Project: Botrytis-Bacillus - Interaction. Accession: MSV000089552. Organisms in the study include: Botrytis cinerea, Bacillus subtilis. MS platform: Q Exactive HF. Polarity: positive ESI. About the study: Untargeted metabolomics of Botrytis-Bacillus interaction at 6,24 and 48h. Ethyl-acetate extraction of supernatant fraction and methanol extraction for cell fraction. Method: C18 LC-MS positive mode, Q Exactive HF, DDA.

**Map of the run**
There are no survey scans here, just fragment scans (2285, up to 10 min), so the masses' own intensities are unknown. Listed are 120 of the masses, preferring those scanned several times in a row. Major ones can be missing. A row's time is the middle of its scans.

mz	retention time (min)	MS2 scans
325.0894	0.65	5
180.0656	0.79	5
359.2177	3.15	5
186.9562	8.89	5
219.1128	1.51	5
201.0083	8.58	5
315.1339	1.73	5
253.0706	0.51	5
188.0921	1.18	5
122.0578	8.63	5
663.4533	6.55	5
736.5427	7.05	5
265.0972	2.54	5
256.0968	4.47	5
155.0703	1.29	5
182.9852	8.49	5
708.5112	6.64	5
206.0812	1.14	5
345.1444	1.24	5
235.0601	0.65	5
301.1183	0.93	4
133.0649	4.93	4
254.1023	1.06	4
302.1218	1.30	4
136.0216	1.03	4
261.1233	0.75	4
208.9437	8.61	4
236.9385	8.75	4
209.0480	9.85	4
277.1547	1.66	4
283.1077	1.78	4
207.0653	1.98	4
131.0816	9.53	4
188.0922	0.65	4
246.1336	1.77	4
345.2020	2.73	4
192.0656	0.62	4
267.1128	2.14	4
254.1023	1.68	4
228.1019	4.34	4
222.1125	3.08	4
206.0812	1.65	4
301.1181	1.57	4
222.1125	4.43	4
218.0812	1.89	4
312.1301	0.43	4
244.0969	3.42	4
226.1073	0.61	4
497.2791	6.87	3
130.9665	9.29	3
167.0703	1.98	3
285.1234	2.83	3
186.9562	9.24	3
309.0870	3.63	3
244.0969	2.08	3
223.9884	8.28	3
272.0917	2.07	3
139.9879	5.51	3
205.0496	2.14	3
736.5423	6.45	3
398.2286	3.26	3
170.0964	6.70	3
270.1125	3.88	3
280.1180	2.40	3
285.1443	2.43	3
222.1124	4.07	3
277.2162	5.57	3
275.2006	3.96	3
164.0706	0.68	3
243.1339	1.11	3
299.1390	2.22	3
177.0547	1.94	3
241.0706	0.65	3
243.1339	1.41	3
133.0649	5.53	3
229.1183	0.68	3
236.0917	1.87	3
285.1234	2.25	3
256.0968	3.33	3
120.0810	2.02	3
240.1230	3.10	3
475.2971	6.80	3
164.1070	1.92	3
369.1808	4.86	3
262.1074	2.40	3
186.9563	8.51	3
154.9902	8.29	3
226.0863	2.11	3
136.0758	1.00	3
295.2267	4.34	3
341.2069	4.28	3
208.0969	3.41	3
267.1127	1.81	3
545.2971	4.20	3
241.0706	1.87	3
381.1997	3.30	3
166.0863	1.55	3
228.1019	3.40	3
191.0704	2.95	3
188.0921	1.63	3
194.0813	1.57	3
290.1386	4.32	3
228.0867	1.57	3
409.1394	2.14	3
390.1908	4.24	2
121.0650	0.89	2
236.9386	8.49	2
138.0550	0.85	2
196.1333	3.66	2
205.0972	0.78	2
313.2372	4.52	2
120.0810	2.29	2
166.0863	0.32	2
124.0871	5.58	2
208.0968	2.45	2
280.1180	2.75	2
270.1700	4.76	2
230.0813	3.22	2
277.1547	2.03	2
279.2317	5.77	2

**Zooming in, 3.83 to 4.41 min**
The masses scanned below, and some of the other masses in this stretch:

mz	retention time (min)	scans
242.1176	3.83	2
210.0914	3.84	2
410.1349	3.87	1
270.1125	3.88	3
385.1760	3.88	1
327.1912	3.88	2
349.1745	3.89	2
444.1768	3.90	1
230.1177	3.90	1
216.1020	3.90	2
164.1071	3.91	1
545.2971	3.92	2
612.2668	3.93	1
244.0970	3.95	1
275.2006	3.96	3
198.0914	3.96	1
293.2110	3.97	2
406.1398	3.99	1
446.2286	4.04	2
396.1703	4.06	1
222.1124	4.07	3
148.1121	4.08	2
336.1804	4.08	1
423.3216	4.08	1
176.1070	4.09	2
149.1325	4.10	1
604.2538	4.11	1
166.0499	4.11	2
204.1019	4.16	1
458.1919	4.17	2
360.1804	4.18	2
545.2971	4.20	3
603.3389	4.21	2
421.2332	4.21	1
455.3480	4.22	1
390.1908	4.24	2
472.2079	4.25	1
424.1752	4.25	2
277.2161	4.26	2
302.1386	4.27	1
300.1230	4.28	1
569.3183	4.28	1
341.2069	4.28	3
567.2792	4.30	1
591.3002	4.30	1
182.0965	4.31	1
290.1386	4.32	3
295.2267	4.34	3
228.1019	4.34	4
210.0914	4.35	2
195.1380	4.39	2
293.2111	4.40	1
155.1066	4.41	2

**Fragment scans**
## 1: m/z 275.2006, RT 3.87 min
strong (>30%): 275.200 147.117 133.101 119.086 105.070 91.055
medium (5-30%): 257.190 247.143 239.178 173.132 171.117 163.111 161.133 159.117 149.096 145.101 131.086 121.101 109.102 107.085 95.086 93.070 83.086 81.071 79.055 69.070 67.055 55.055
Composition C18H27O2+; not identified further. (p = 1.00). Class: Fatty Acyls.
Peak assignments:
m/z 275.200 C18H27O2+ (precursor)
m/z 257.190 C18H25O+
m/z 171.117 C13H15+
m/z 161.133 C12H17+
m/z 159.117 C12H15+
m/z 149.096 C10H13O+
m/z 147.117 C11H15+
m/z 145.101 C11H13+
m/z 133.101 C10H13+
m/z 131.086 C10H11+
m/z 121.101 C9H13+
m/z 119.086 C9H11+
m/z 109.102 C8H13+
m/z 107.085 C8H11+
m/z 105.070 C8H9+
m/z 95.086 C7H11+
m/z 93.070 C7H9+
m/z 91.055 C7H7+
m/z 83.086 C6H11+
m/z 81.071 C6H9+
m/z 79.055 C6H7+
m/z 69.070 C5H9+
m/z 67.055 C5H7+
m/z 55.055 C4H7+

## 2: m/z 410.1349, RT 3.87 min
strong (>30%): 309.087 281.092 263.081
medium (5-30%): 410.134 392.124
Ion C21H20N3O6+, likely [M+H]+ of C21H19N3O6; structure open. (p = 0.96).
Peak assignments:
m/z 410.134 C21H20N3O6+ (precursor)
m/z 309.087 C17H13N2O4+
m/z 281.092 C16H13N2O3+
m/z 263.081 C16H11N2O2+
Chance of each structure for C21H19N3O6 [M+H]+:
CC(O)C(NC(=O)c1cc2c([nH]c3ccccc32)c(-c2ccc(CO)o2)n1)C(=O)O (in silico) (16%)
something else (84%)

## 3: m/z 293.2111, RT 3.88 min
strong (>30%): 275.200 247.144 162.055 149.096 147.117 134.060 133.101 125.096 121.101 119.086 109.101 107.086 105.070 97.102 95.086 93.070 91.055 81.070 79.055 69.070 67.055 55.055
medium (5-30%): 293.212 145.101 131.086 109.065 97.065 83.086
Composition C18H29O3+; not identified further. (p = 1.00). Class: Fatty Acyls.
Peak assignments:
m/z 293.212 C18H29O3+ (precursor)
m/z 149.096 C10H13O+
m/z 147.117 C11H15+
m/z 145.101 C11H13+
m/z 133.101 C10H13+
m/z 131.086 C10H11+
m/z 125.096 C8H13O+
m/z 121.101 C9H13+
m/z 119.086 C9H11+
m/z 109.101 C8H13+
m/z 109.065 C7H9O+
m/z 107.086 C8H11+
m/z 105.070 C8H9+
m/z 97.102 C7H13+
m/z 97.065 C6H9O+
m/z 95.086 C7H11+
m/z 93.070 C7H9+
m/z 91.055 C7H7+
m/z 83.086 C6H11+
m/z 81.070 C6H9+
m/z 79.055 C6H7+
m/z 69.070 C5H9+
m/z 67.055 C5H7+
m/z 55.055 C4H7+

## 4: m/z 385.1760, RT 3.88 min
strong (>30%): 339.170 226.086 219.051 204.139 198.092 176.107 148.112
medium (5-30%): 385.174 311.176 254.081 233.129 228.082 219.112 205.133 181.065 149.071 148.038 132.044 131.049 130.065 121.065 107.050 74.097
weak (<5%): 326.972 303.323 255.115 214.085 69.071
Ion C21H25N2O5+, likely [M+H]+ of C21H24N2O5; structure open. (p = 0.97).
Peak assignments:
m/z 385.174 C21H25N2O5+ (precursor)
m/z 339.170 C20H23N2O3+
m/z 311.176 C19H23N2O2+
m/z 254.081 C15H12NO3+
m/z 233.129 C13H17N2O2+
m/z 226.086 C14H12NO2+
m/z 205.133 C12H17N2O+
m/z 204.139 C13H18NO+
m/z 198.092 C13H12NO+
m/z 181.065 C13H9O+
m/z 176.107 C11H14NO+
m/z 149.071 C8H9N2O+
m/z 148.112 C10H14N+
m/z 132.044 C8H6NO+
m/z 131.049 C9H7O+
m/z 130.065 C9H8N+
m/z 121.065 C8H9O+
m/z 107.050 C7H7O+
m/z 74.097 C4H12N+
m/z 69.071 C5H9+

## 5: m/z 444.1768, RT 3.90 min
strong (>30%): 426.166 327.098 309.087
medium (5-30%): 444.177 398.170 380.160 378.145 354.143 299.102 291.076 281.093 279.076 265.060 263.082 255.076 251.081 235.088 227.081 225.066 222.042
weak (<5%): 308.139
Ion C22H26N3O7+, likely [M+H]+ of C22H25N3O7; structure open. (p = 0.97). Class: Harmala alkaloids.
Peak assignments:
m/z 444.177 C22H26N3O7+ (precursor)
m/z 426.166 C22H24N3O6+
m/z 380.160 C21H22N3O4+
m/z 378.145 C21H20N3O4+
m/z 327.098 C17H15N2O5+
m/z 309.087 C17H13N2O4+
m/z 281.093 C16H13N2O3+
m/z 263.082 C16H11N2O2+
m/z 255.076 C14H11N2O3+
m/z 251.081 C15H11N2O2+
m/z 235.088 C15H11N2O+
m/z 225.066 C13H9N2O2+

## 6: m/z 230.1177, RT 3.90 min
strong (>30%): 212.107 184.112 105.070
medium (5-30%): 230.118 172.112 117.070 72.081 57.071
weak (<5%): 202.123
Ion C14H16NO2+, likely [M+H]+ of C14H15NO2; structure open. (p = 0.98).
Peak assignments:
m/z 230.118 C14H16NO2+ (precursor)
m/z 212.107 C14H14NO+
m/z 202.123 C13H16NO+
m/z 184.112 C13H14N+
m/z 172.112 C12H14N+
m/z 117.070 C9H9+
m/z 105.070 C8H9+
m/z 72.081 C4H10N+
m/z 57.071 C4H9+

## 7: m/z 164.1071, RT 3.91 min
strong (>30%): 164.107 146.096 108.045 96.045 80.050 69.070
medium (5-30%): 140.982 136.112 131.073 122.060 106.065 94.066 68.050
Composition C10H14NO+; not identified further. Possibly formed in the source. (p = 1.00).
Peak assignments:
m/z 164.107 C10H14NO+ (precursor)
m/z 146.096 C10H12N+
m/z 136.112 C9H14N+
m/z 122.060 C7H8NO+
m/z 108.045 C6H6NO+
m/z 106.065 C7H8N+
m/z 96.045 C5H6NO+
m/z 94.066 C6H8N+
m/z 80.050 C5H6N+
m/z 69.070 C5H9+
m/z 68.050 C4H6N+

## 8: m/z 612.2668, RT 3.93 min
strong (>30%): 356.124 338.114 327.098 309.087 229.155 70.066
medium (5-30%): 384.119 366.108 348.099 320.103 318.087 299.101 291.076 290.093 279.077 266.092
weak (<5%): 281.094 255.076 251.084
Ion C30H38N5O9+, likely [M+H]+ of C30H37N5O9; structure open. (p = 0.88).
Peak assignments:
m/z 384.119 C19H18N3O6+
m/z 366.108 C16H18N2O8+•
m/z 356.124 C18H18N3O5+
m/z 348.099 C19H14N3O4+
m/z 338.114 C18H16N3O4+
m/z 327.098 C17H15N2O5+
m/z 320.103 C18H14N3O3+
m/z 318.087 C18H12N3O3+
m/z 309.087 C17H13N2O4+
m/z 299.101 C13H17NO7+•
m/z 291.076 C17H11N2O3+
m/z 290.093 C17H12N3O2+
m/z 281.094 C16H13N2O3+
m/z 279.077 C16H11N2O3+
m/z 229.155 C11H21N2O3+
m/z 70.066 C4H8N+

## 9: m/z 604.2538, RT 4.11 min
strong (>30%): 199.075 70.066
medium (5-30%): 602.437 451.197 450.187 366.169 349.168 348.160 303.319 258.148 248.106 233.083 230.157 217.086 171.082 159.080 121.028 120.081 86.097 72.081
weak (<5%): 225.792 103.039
Fragments with one fitting formula: 120.081 C8H10N+, 86.097 C5H12N+, 72.081 C4H10N+, 70.066 C4H8N+. Commonly read as 70.066 (proline immonium), though other structures fit.

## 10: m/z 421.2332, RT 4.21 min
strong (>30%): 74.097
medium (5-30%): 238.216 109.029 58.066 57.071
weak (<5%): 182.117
Best ion formula, uncertain: C22H33N2O6+. Another ion of the same compound would help confirm this. (p = 0.72).
Peak assignments:
m/z 238.216 C15H28NO+
m/z 182.117 C10H16NO2+
m/z 109.029 C6H5O2+
m/z 74.097 C4H12N+
m/z 58.066 C3H8N+
m/z 57.071 C4H9+

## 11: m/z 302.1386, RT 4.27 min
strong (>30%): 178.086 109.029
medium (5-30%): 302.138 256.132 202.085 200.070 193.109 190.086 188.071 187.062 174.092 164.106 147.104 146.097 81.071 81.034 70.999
Ion C17H20NO4+, likely [M+H]+ of C17H19NO4; structure open. (p = 0.94).
Peak assignments:
m/z 302.138 C17H20NO4+ (precursor)
m/z 200.070 C12H10NO2+
m/z 190.086 C11H12NO2+
m/z 188.071 C11H10NO2+
m/z 178.086 C10H12NO2+
m/z 174.092 C11H12NO+
m/z 164.106 C10H14NO+
m/z 146.097 C10H12N+
m/z 109.029 C6H5O2+
m/z 81.034 C5H5O+

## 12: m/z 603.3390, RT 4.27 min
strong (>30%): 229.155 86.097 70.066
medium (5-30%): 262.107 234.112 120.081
Composition C31H47N4O8+; not identified further. (p = 0.98). Class: Polypeptides.
Peak assignments:
m/z 234.112 C13H16NO3+
m/z 229.155 C11H21N2O3+
m/z 120.081 C8H10N+
m/z 86.097 C5H12N+
m/z 70.066 C4H8N+

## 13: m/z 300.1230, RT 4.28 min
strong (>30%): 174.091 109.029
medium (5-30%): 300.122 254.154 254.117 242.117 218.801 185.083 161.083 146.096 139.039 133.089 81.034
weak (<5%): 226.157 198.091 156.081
Ion C17H18NO4+, likely [M+H]+ of C17H17NO4; structure open. (p = 0.94).
Peak assignments:
m/z 300.122 C17H18NO4+ (precursor)
m/z 242.117 C15H16NO2+
m/z 198.091 C13H12NO+
m/z 174.091 C11H12NO+
m/z 156.081 C11H10N+
m/z 146.096 C10H12N+
m/z 139.039 C7H7O3+
m/z 109.029 C6H5O2+
m/z 81.034 C5H5O+

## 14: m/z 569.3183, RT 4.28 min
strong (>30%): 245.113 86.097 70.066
Composition C27H45N4O9+; not identified further. (p = 0.94).
Peak assignments:
m/z 245.113 C10H17N2O5+
m/z 86.097 C5H12N+
m/z 70.066 C4H8N+

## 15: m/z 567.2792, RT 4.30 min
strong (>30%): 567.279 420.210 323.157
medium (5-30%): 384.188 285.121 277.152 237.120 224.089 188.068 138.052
Ion C28H40N4NaO7+, likely [M+Na]+ of C28H40N4O7; structure open. (p = 0.98). Class: Carboxylic acids and derivatives.
Peak assignments:
m/z 567.279 C28H40N4NaO7+ (precursor)
m/z 420.210 C19H31N3NaO6+
m/z 285.121 C11H17N4O5+
m/z 237.120 C7H17N4O5+
m/z 188.068 C9H11NNaO2+
m/z 138.052 C5H9NNaO2+

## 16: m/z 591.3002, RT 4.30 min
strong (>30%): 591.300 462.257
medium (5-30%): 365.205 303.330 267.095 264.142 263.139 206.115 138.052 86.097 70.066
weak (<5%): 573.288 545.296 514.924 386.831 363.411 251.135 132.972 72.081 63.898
Ion C27H44N4NaO9+, likely [M+Na]+ of C27H44N4O9; structure open. Another ion of the same compound would help confirm this. (p = 0.85).
Peak assignments:
m/z 591.300 C27H44N4NaO9+ (precursor)
m/z 545.296 C26H42N4NaO7+
m/z 462.257 C22H37N3NaO6+
m/z 263.139 C14H19N2O3+
m/z 251.135 C8H19N4O5+
m/z 206.115 C7H16N3O4+
m/z 138.052 C5H9NNaO2+
m/z 86.097 C5H12N+
m/z 72.081 C4H10N+
m/z 70.066 C4H8N+

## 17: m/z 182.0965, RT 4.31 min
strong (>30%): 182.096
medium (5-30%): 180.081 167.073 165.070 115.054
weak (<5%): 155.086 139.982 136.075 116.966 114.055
Composition C13H12N+; not identified further. (p = 0.97).
Peak assignments:
m/z 182.096 C13H12N+ (precursor)
m/z 167.073 C12H9N+•
m/z 165.070 C13H9+
m/z 155.086 C12H11+
m/z 115.054 C9H7+

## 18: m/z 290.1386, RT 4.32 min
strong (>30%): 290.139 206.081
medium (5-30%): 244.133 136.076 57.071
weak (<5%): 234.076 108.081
Ion C16H20NO4+, likely [M+H]+ of C16H19NO4; structure open. (p = 0.90).
Peak assignments:
m/z 290.139 C16H20NO4+ (precursor)
m/z 244.133 C15H18NO2+
m/z 234.076 C12H12NO4+
m/z 206.081 C11H12NO3+
m/z 136.076 C8H10NO+
m/z 108.081 C7H10N+
m/z 57.071 C4H9+

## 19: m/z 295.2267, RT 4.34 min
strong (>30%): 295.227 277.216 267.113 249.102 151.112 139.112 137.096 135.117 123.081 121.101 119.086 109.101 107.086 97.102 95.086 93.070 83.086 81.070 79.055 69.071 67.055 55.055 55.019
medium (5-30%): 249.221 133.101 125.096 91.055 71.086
Composition C18H31O3+; not identified further. (p = 1.00).
Peak assignments:
m/z 295.227 C18H31O3+ (precursor)
m/z 277.216 C18H29O2+
m/z 249.221 C17H29O+
m/z 151.112 C10H15O+
m/z 139.112 C9H15O+
m/z 137.096 C9H13O+
m/z 135.117 C10H15+
m/z 133.101 C10H13+
m/z 125.096 C8H13O+
m/z 123.081 C8H11O+
m/z 121.101 C9H13+
m/z 119.086 C9H11+
m/z 109.101 C8H13+
m/z 107.086 C8H11+
m/z 97.102 C7H13+
m/z 95.086 C7H11+
m/z 93.070 C7H9+
m/z 91.055 C7H7+
m/z 83.086 C6H11+
m/z 81.070 C6H9+
m/z 79.055 C6H7+
m/z 71.086 C5H11+
m/z 69.071 C5H9+
m/z 67.055 C5H7+
m/z 55.055 C4H7+
m/z 55.019 C3H3O+

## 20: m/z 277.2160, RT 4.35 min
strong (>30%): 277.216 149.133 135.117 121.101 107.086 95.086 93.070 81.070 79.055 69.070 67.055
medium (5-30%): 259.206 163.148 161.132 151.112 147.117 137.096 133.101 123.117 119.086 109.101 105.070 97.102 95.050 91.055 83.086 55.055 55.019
Composition C18H29O2+; not identified further. (p = 1.00).
Peak assignments:
m/z 277.216 C18H29O2+ (precursor)
m/z 259.206 C18H27O+
m/z 163.148 C12H19+
m/z 161.132 C12H17+
m/z 151.112 C10H15O+
m/z 149.133 C11H17+
m/z 147.117 C11H15+
m/z 137.096 C9H13O+
m/z 135.117 C10H15+
m/z 133.101 C10H13+
m/z 123.117 C9H15+
m/z 121.101 C9H13+
m/z 119.086 C9H11+
m/z 109.101 C8H13+
m/z 107.086 C8H11+
m/z 105.070 C8H9+
m/z 97.102 C7H13+
m/z 95.086 C7H11+
m/z 95.050 C6H7O+
m/z 93.070 C7H9+
m/z 91.055 C7H7+
m/z 83.086 C6H11+
m/z 81.070 C6H9+
m/z 79.055 C6H7+
m/z 69.070 C5H9+
m/z 67.055 C5H7+
m/z 55.055 C4H7+
m/z 55.019 C3H3O+

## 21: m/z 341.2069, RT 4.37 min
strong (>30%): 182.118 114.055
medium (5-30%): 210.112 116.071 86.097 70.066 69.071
Ion C17H29N2O5+, likely [M+H]+ of C17H28N2O5; structure open. (p = 0.91). Class: Carboxylic acids and derivatives.
Peak assignments:
m/z 210.112 C11H16NO3+
m/z 182.118 C10H16NO2+
m/z 116.071 C5H10NO2+
m/z 114.055 C5H8NO2+
m/z 86.097 C5H12N+
m/z 70.066 C4H8N+
m/z 69.071 C5H9+

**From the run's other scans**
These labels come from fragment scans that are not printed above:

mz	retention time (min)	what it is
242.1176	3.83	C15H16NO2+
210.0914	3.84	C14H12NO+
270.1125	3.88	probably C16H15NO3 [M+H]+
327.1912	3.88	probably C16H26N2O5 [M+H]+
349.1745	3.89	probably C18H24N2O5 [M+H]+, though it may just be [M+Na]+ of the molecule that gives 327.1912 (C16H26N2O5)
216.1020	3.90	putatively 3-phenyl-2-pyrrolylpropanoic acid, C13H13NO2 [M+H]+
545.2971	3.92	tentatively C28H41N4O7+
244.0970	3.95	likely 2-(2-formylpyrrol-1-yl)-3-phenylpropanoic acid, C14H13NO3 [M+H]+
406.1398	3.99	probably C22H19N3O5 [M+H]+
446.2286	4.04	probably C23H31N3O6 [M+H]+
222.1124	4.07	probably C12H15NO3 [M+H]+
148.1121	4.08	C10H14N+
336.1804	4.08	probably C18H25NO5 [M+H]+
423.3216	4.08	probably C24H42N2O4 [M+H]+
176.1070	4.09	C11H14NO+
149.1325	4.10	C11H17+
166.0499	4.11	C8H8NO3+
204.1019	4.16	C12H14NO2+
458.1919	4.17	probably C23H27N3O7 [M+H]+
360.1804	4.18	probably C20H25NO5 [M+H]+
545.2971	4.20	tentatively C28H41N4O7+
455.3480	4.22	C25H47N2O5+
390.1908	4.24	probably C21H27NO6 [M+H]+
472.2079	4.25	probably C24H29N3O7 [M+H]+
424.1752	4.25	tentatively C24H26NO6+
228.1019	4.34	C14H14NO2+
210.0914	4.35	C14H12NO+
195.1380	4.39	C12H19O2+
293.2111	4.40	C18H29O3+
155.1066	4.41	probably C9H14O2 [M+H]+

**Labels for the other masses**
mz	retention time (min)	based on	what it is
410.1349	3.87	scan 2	probably C21H19N3O6 [M+H]+
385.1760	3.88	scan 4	probably C21H24N2O5 [M+H]+
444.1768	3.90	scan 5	probably C22H25N3O7 [M+H]+
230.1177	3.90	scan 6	probably C14H15NO2 [M+H]+
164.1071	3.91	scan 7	C10H14NO+
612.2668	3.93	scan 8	probably C30H37N5O9 [M+H]+
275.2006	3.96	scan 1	C18H27O2+
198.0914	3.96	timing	probably [M+H-H2O]+ of the molecule that gives 216.1020 (putatively 3-phenyl-2-pyrrolylpropanoic acid)
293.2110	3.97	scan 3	C18H29O3+
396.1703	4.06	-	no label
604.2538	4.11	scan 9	no label
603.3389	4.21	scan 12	C31H47N4O8+
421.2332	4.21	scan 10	tentatively C22H33N2O6+
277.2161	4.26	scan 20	C18H29O2+
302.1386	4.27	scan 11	probably C17H19NO4 [M+H]+
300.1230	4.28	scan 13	probably C17H17NO4 [M+H]+
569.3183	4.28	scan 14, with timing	probably [M+H]+ of the molecule that gives 591.3002 (C27H44N4O9)
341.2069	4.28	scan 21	probably C17H28N2O5 [M+H]+
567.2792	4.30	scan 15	probably C28H40N4O7 [M+Na]+
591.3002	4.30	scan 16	probably C27H44N4O9 [M+Na]+
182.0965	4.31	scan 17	C13H12N+
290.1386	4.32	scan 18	probably C16H19NO4 [M+H]+
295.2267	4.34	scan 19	C18H31O3+

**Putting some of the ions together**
- At 3.90 min, 2 masses probably come from one molecule, putatively 3-phenyl-2-pyrrolylpropanoic acid (C13H13NO2): 216.1020 [M+H]+ and 198.0914 [M+H-H2O]+.
- At 4.30 min, 2 masses probably come from one molecule, C27H44N4O9: 591.3002 [M+Na]+ and 569.3183 [M+H]+.